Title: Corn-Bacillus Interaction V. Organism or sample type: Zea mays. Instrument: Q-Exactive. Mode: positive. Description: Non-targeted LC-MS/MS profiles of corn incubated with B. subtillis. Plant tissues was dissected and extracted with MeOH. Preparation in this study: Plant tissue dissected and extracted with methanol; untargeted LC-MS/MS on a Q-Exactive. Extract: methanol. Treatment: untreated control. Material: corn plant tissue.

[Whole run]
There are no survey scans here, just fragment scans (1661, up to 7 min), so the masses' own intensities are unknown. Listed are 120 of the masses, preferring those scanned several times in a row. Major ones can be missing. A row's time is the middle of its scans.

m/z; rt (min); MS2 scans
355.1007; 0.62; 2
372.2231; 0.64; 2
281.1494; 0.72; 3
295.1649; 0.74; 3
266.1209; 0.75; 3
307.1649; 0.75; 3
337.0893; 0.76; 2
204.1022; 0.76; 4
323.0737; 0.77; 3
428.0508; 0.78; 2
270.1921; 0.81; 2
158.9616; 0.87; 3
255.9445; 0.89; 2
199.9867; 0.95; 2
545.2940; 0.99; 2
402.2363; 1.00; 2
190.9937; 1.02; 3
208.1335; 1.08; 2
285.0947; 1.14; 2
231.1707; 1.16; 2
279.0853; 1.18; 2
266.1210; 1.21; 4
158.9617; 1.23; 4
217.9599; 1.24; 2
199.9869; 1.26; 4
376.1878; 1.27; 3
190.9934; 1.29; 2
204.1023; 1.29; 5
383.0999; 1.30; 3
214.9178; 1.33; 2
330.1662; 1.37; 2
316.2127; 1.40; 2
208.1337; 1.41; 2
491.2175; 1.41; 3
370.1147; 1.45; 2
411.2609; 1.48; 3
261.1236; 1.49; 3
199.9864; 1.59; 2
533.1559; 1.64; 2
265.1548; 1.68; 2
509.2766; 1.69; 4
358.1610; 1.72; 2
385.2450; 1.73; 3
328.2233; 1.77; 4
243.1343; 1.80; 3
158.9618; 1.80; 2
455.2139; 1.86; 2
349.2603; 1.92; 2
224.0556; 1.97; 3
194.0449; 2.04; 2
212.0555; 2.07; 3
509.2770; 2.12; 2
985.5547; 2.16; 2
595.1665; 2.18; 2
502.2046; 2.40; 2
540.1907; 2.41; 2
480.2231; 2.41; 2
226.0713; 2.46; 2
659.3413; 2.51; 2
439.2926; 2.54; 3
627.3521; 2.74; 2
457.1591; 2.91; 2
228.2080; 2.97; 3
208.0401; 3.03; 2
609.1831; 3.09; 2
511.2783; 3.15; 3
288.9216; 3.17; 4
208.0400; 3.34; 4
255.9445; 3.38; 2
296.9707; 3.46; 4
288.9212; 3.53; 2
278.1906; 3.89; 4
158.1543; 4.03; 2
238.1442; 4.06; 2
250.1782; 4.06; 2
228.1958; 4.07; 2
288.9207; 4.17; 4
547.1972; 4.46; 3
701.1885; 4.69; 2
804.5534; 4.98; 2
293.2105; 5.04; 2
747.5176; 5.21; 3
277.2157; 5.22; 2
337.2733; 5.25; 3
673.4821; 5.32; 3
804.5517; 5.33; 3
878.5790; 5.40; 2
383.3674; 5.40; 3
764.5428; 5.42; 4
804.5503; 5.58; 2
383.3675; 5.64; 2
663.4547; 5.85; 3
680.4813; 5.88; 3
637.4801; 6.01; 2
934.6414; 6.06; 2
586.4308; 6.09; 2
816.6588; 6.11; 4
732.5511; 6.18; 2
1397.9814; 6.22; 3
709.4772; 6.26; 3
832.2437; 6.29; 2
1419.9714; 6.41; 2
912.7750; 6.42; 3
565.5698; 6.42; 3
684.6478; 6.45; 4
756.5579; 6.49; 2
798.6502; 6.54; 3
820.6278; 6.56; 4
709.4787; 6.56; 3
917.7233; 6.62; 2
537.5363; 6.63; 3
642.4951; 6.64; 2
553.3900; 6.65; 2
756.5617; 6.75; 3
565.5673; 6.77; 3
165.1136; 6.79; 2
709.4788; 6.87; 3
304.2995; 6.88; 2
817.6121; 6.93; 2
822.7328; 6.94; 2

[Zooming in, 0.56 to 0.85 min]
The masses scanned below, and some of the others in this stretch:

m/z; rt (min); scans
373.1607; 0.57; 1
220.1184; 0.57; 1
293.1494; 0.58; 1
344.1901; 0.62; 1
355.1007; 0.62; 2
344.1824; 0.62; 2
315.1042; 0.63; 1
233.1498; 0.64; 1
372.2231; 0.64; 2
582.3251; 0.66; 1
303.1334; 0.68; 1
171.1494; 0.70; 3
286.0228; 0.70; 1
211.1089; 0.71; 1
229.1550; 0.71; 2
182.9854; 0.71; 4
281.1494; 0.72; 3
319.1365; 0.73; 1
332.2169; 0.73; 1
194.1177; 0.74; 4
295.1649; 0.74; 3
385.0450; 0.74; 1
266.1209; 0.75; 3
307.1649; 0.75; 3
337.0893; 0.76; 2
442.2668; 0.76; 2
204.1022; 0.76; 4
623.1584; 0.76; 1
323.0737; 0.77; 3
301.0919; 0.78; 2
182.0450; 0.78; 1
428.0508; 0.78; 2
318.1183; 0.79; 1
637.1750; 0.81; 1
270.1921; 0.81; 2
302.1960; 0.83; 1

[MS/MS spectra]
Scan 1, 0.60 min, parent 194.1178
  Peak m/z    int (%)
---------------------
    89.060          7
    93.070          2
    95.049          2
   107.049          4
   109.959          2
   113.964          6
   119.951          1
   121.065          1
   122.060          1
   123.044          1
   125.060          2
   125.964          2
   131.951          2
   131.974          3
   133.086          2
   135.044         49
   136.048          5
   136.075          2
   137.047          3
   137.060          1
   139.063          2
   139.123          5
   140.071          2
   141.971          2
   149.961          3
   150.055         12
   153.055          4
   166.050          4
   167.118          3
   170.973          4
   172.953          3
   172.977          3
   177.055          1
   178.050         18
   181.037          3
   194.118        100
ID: The ion is C11H16NO2+. (p = 0.98).
Peak formulas, by exact mass: 194.118: C11H16NO2+ (precursor); 150.055: C8H8NO2+ (C3H8 lost); 140.071: C7H10NO2+ (C4H6 lost); 136.075: C8H10NO+ (C3H6O lost); 135.044: C8H7O2+ (C3H9N lost); 107.049: C7H7O+ (C4H9NO lost)

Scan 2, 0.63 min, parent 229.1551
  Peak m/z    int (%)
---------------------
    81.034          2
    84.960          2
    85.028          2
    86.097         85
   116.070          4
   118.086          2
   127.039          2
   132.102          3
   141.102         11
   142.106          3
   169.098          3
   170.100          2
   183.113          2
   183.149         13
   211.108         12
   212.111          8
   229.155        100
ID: Ion C11H21N2O3+, likely [M+H]+ of C11H20N2O3; structure open. (p = 0.93).
Peak formulas, by exact mass: 229.155: C11H21N2O3+ (precursor); 183.149: C10H19N2O+ (CH2O2 lost); 141.102: C7H13N2O+ (C4H8O2 lost); 116.070: C5H10NO2+; 86.097: C5H12N+

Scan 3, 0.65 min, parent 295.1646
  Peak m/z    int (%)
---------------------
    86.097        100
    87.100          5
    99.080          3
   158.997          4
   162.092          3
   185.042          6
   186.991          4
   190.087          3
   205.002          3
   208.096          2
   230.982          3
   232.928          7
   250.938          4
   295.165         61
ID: Ion formula probably C15H23N2O4+. This scan alone may not settle the call. (p = 0.62).
Peak formulas, by exact mass: 295.165: C15H23N2O4+ (precursor); 86.097: C5H12N+

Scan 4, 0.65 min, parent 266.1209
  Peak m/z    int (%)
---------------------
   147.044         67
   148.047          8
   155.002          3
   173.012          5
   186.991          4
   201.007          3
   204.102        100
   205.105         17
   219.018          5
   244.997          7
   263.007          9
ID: Ion C14H20NO2S+, likely [M]+ of C14H20NO2S; structure open. (p = 0.85).
Peak formulas, by exact mass: 204.102: C12H14NO2+ (C2H6S lost); 147.044: C9H7O2+
Possible structures for C14H20NO2S [M]+ (probability): C[S+](C)CCCNC(=O)C=Cc1ccc(O)cc1 (in silico) 0.24; not listed 0.76

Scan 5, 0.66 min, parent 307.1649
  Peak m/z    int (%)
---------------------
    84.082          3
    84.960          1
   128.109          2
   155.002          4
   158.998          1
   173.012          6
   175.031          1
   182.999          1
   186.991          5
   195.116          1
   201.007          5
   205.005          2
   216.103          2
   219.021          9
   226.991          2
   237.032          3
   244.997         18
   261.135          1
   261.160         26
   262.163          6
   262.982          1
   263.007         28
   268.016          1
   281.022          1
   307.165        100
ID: Reads as calcium adduct ion (CaC10H27N4O4+). (p = 0.60)

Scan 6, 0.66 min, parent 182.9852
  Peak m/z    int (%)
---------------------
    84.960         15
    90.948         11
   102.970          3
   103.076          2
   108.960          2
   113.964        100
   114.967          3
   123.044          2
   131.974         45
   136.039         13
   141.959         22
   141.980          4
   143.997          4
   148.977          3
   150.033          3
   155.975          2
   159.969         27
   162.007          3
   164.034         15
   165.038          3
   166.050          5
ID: Reads as inorganic or metal-containing ion. (p = 0.80)

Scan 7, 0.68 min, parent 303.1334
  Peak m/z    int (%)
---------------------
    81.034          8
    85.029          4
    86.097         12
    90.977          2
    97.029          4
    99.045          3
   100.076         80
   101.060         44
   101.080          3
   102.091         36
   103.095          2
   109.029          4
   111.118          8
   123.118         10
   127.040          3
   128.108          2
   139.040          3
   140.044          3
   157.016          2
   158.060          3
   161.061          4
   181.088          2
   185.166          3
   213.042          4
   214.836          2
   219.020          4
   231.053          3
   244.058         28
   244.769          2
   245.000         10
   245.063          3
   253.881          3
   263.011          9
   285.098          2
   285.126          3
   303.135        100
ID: Ranked ion formulas (unconfirmed): C16H19N2O4+, score 0.68. Top candidate: [M+H]+ of C16H18N2O4. Assuming C16H19N2O4+: fragments: 109.029 C6H5O2+, 102.091 C5H12NO+, 101.060 C5H9O2+, 100.076 C5H10NO+, 97.029 C5H5O2+, 85.029 C4H5O2+, 81.034 C5H5O+.

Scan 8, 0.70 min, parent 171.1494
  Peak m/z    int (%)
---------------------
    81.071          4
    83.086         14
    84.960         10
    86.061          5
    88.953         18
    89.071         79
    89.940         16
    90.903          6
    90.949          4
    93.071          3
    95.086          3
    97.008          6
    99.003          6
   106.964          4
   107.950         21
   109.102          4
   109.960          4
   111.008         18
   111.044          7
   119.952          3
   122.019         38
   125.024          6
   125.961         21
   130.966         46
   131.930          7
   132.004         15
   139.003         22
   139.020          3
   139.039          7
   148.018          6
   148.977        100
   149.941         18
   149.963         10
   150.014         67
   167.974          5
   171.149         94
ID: Ion formula probably C9H19N2O+. The call may need more than this one scan. Much of the strong signal is not assigned to this ion.

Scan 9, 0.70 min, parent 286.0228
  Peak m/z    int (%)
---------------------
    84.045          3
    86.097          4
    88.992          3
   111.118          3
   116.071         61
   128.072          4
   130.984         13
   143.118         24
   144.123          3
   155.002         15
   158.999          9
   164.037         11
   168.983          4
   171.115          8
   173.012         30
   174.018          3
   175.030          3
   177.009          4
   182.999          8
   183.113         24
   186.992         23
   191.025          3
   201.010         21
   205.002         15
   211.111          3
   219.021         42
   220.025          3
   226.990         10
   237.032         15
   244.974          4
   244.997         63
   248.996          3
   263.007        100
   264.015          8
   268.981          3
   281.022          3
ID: By mass alone: 116.071 C5H10NO2+.

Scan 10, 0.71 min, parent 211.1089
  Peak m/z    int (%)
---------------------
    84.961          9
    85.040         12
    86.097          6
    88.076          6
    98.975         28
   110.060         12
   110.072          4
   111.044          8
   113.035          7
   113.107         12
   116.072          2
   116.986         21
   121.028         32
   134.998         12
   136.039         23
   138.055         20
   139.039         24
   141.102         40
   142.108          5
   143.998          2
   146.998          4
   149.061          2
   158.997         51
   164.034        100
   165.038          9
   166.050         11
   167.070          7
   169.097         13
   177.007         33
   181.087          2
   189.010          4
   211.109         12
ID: Ion formula probably C10H15N2O3+. May be an in-source fragment. Much of the strong signal is not assigned to this ion.

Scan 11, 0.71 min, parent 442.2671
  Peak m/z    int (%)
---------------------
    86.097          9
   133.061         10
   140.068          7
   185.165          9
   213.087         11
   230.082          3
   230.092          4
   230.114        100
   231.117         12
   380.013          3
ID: Ion C20H36N5O6+, likely [M+H]+ of C20H35N5O6; structure open. (p = 0.98).
Peak formulas, by exact mass: 230.114: C9H16N3O4+; 230.092: C12H12N3O2+; 213.087: C9H13N2O4+; 185.165: C10H21N2O+; 133.061: C4H9N2O3+; 86.097: C5H12N+
Possible structures for C20H35N5O6 [M+H]+ (probability): CCC(C)C(N)C(=O)NC(C(=O)N1CCCC1C(=O)NC(CC(N)=O)C(=O)O)C(C)C (in silico) 0.10; CC(C)CC(N)C(=O)NC(C(=O)N1CCCC1C(=O)NC(CC(N)=O)C(=O)O)C(C)C (in silico) 0.07; not listed 0.83

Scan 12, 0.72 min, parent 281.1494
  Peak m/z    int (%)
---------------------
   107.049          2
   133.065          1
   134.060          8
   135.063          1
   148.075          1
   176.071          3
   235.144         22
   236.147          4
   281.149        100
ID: Ion formula probably C14H21N2O4+. (p = 0.90).
Peak formulas, by exact mass: 281.149: C14H21N2O4+ (precursor); 235.144: C13H19N2O2+ (CH2O2 lost); 176.071: C10H10NO2+; 134.060: C8H8NO+; 133.065: C9H9O+; 107.049: C7H7O+
Possible structures for C14H20N2O4 [M+H]+ (probability): CCC(C)C(N=Cc1c(CO)cnc(C)c1O)C(=O)O 0.17; Val-Tyr, CC(C)C(N)C(=O)NC(Cc1ccc(O)cc1)C(=O)O 0.03; not listed 0.80

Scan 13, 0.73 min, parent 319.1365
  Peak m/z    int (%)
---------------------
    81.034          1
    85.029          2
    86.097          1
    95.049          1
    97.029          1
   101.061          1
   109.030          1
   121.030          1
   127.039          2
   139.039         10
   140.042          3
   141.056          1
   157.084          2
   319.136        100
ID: Ion C12H24NaO8+, likely [M+Na]+ of C12H24O8; structure open. (p = 0.88).
Peak formulas, by exact mass: 319.136: C12H24NaO8+ (precursor); 157.084: C6H14NaO3+; 139.039: C7H7O3+; 127.039: C6H7O3+; 101.061: C5H9O2+; 97.029: C5H5O2+; 95.049: C6H7O+; 85.029: C4H5O2+; 81.034: C5H5O+

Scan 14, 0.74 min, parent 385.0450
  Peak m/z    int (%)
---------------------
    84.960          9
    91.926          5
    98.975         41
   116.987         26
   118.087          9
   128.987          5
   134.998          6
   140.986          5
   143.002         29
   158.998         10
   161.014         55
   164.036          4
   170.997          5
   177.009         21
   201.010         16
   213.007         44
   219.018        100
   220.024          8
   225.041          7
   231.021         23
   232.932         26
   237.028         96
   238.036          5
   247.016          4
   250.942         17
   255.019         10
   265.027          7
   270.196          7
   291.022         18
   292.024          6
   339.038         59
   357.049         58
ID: Reads as metal adduct ion. (p = 0.56)

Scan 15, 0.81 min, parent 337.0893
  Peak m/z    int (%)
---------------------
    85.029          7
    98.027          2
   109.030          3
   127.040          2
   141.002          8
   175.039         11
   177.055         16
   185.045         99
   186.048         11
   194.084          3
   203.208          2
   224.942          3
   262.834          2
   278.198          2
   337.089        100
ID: Ion C14H18NaO8+, likely [M+Na]+ of C14H18O8; structure open. (p = 0.89).
Peak formulas, by exact mass: 337.089: C14H18NaO8+ (precursor); 185.045: C8H9O5+; 177.055: C10H9O3+; 175.039: C10H7O3+; 85.029: C4H5O2+

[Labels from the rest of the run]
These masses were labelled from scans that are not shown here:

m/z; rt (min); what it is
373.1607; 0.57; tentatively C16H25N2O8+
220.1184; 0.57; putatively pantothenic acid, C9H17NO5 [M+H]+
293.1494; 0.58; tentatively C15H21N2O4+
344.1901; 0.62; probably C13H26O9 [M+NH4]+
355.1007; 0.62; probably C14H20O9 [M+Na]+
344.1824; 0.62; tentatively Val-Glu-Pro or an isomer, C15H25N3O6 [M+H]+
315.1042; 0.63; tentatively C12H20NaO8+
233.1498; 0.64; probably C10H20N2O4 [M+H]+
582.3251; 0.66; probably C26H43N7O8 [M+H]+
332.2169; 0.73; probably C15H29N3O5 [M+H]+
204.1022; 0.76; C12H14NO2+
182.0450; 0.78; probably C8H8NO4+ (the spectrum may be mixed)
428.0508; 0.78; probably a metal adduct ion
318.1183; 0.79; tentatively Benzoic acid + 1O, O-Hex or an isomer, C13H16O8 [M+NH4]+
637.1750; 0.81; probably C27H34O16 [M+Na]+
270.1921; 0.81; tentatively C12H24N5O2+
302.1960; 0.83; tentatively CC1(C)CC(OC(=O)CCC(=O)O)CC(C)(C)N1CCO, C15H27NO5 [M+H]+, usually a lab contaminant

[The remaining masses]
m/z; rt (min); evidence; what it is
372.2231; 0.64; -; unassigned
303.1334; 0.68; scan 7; unassigned
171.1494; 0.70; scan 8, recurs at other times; tentatively C9H19N2O+ (the spectrum may be mixed) (perhaps background, or a peak's tail)
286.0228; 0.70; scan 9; unassigned
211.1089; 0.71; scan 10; tentatively C10H15N2O3+ (the spectrum may be mixed)
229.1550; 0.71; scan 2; probably C11H20N2O3 [M+H]+
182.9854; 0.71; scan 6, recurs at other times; probably an inorganic or metal-containing ion (perhaps background, or a peak's tail)
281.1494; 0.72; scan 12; tentatively C14H21N2O4+
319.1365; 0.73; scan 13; probably C12H24O8 [M+Na]+
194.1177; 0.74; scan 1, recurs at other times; C11H16NO2+ (perhaps background, or a peak's tail)
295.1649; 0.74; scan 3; tentatively C15H23N2O4+
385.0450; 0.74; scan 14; probably a metal adduct ion
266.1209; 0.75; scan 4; probably C14H20NO2S [M]+
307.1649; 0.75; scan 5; probably a calcium adduct ion
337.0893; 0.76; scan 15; probably C14H18O8 [M+Na]+
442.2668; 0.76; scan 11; probably C20H35N5O6 [M+H]+
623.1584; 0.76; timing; probably [2M+Na]+ of the molecule that gives 318.1183 (tentatively Benzoic acid + 1O, O-Hex or an isomer)
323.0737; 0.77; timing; probably [M+Na]+ of the molecule that gives 318.1183 (tentatively Benzoic acid + 1O, O-Hex or an isomer)
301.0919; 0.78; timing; probably [M+H]+ of the molecule that gives 318.1183 (tentatively Benzoic acid + 1O, O-Hex or an isomer)

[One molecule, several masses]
- At 0.79 min, 4 masses probably come from one molecule, tentatively Benzoic acid + 1O, O-Hex or an isomer (C13H16O8): 318.1183 [M+NH4]+, 301.0919 [M+H]+, 323.0737 [M+Na]+ and 623.1584 [2M+Na]+.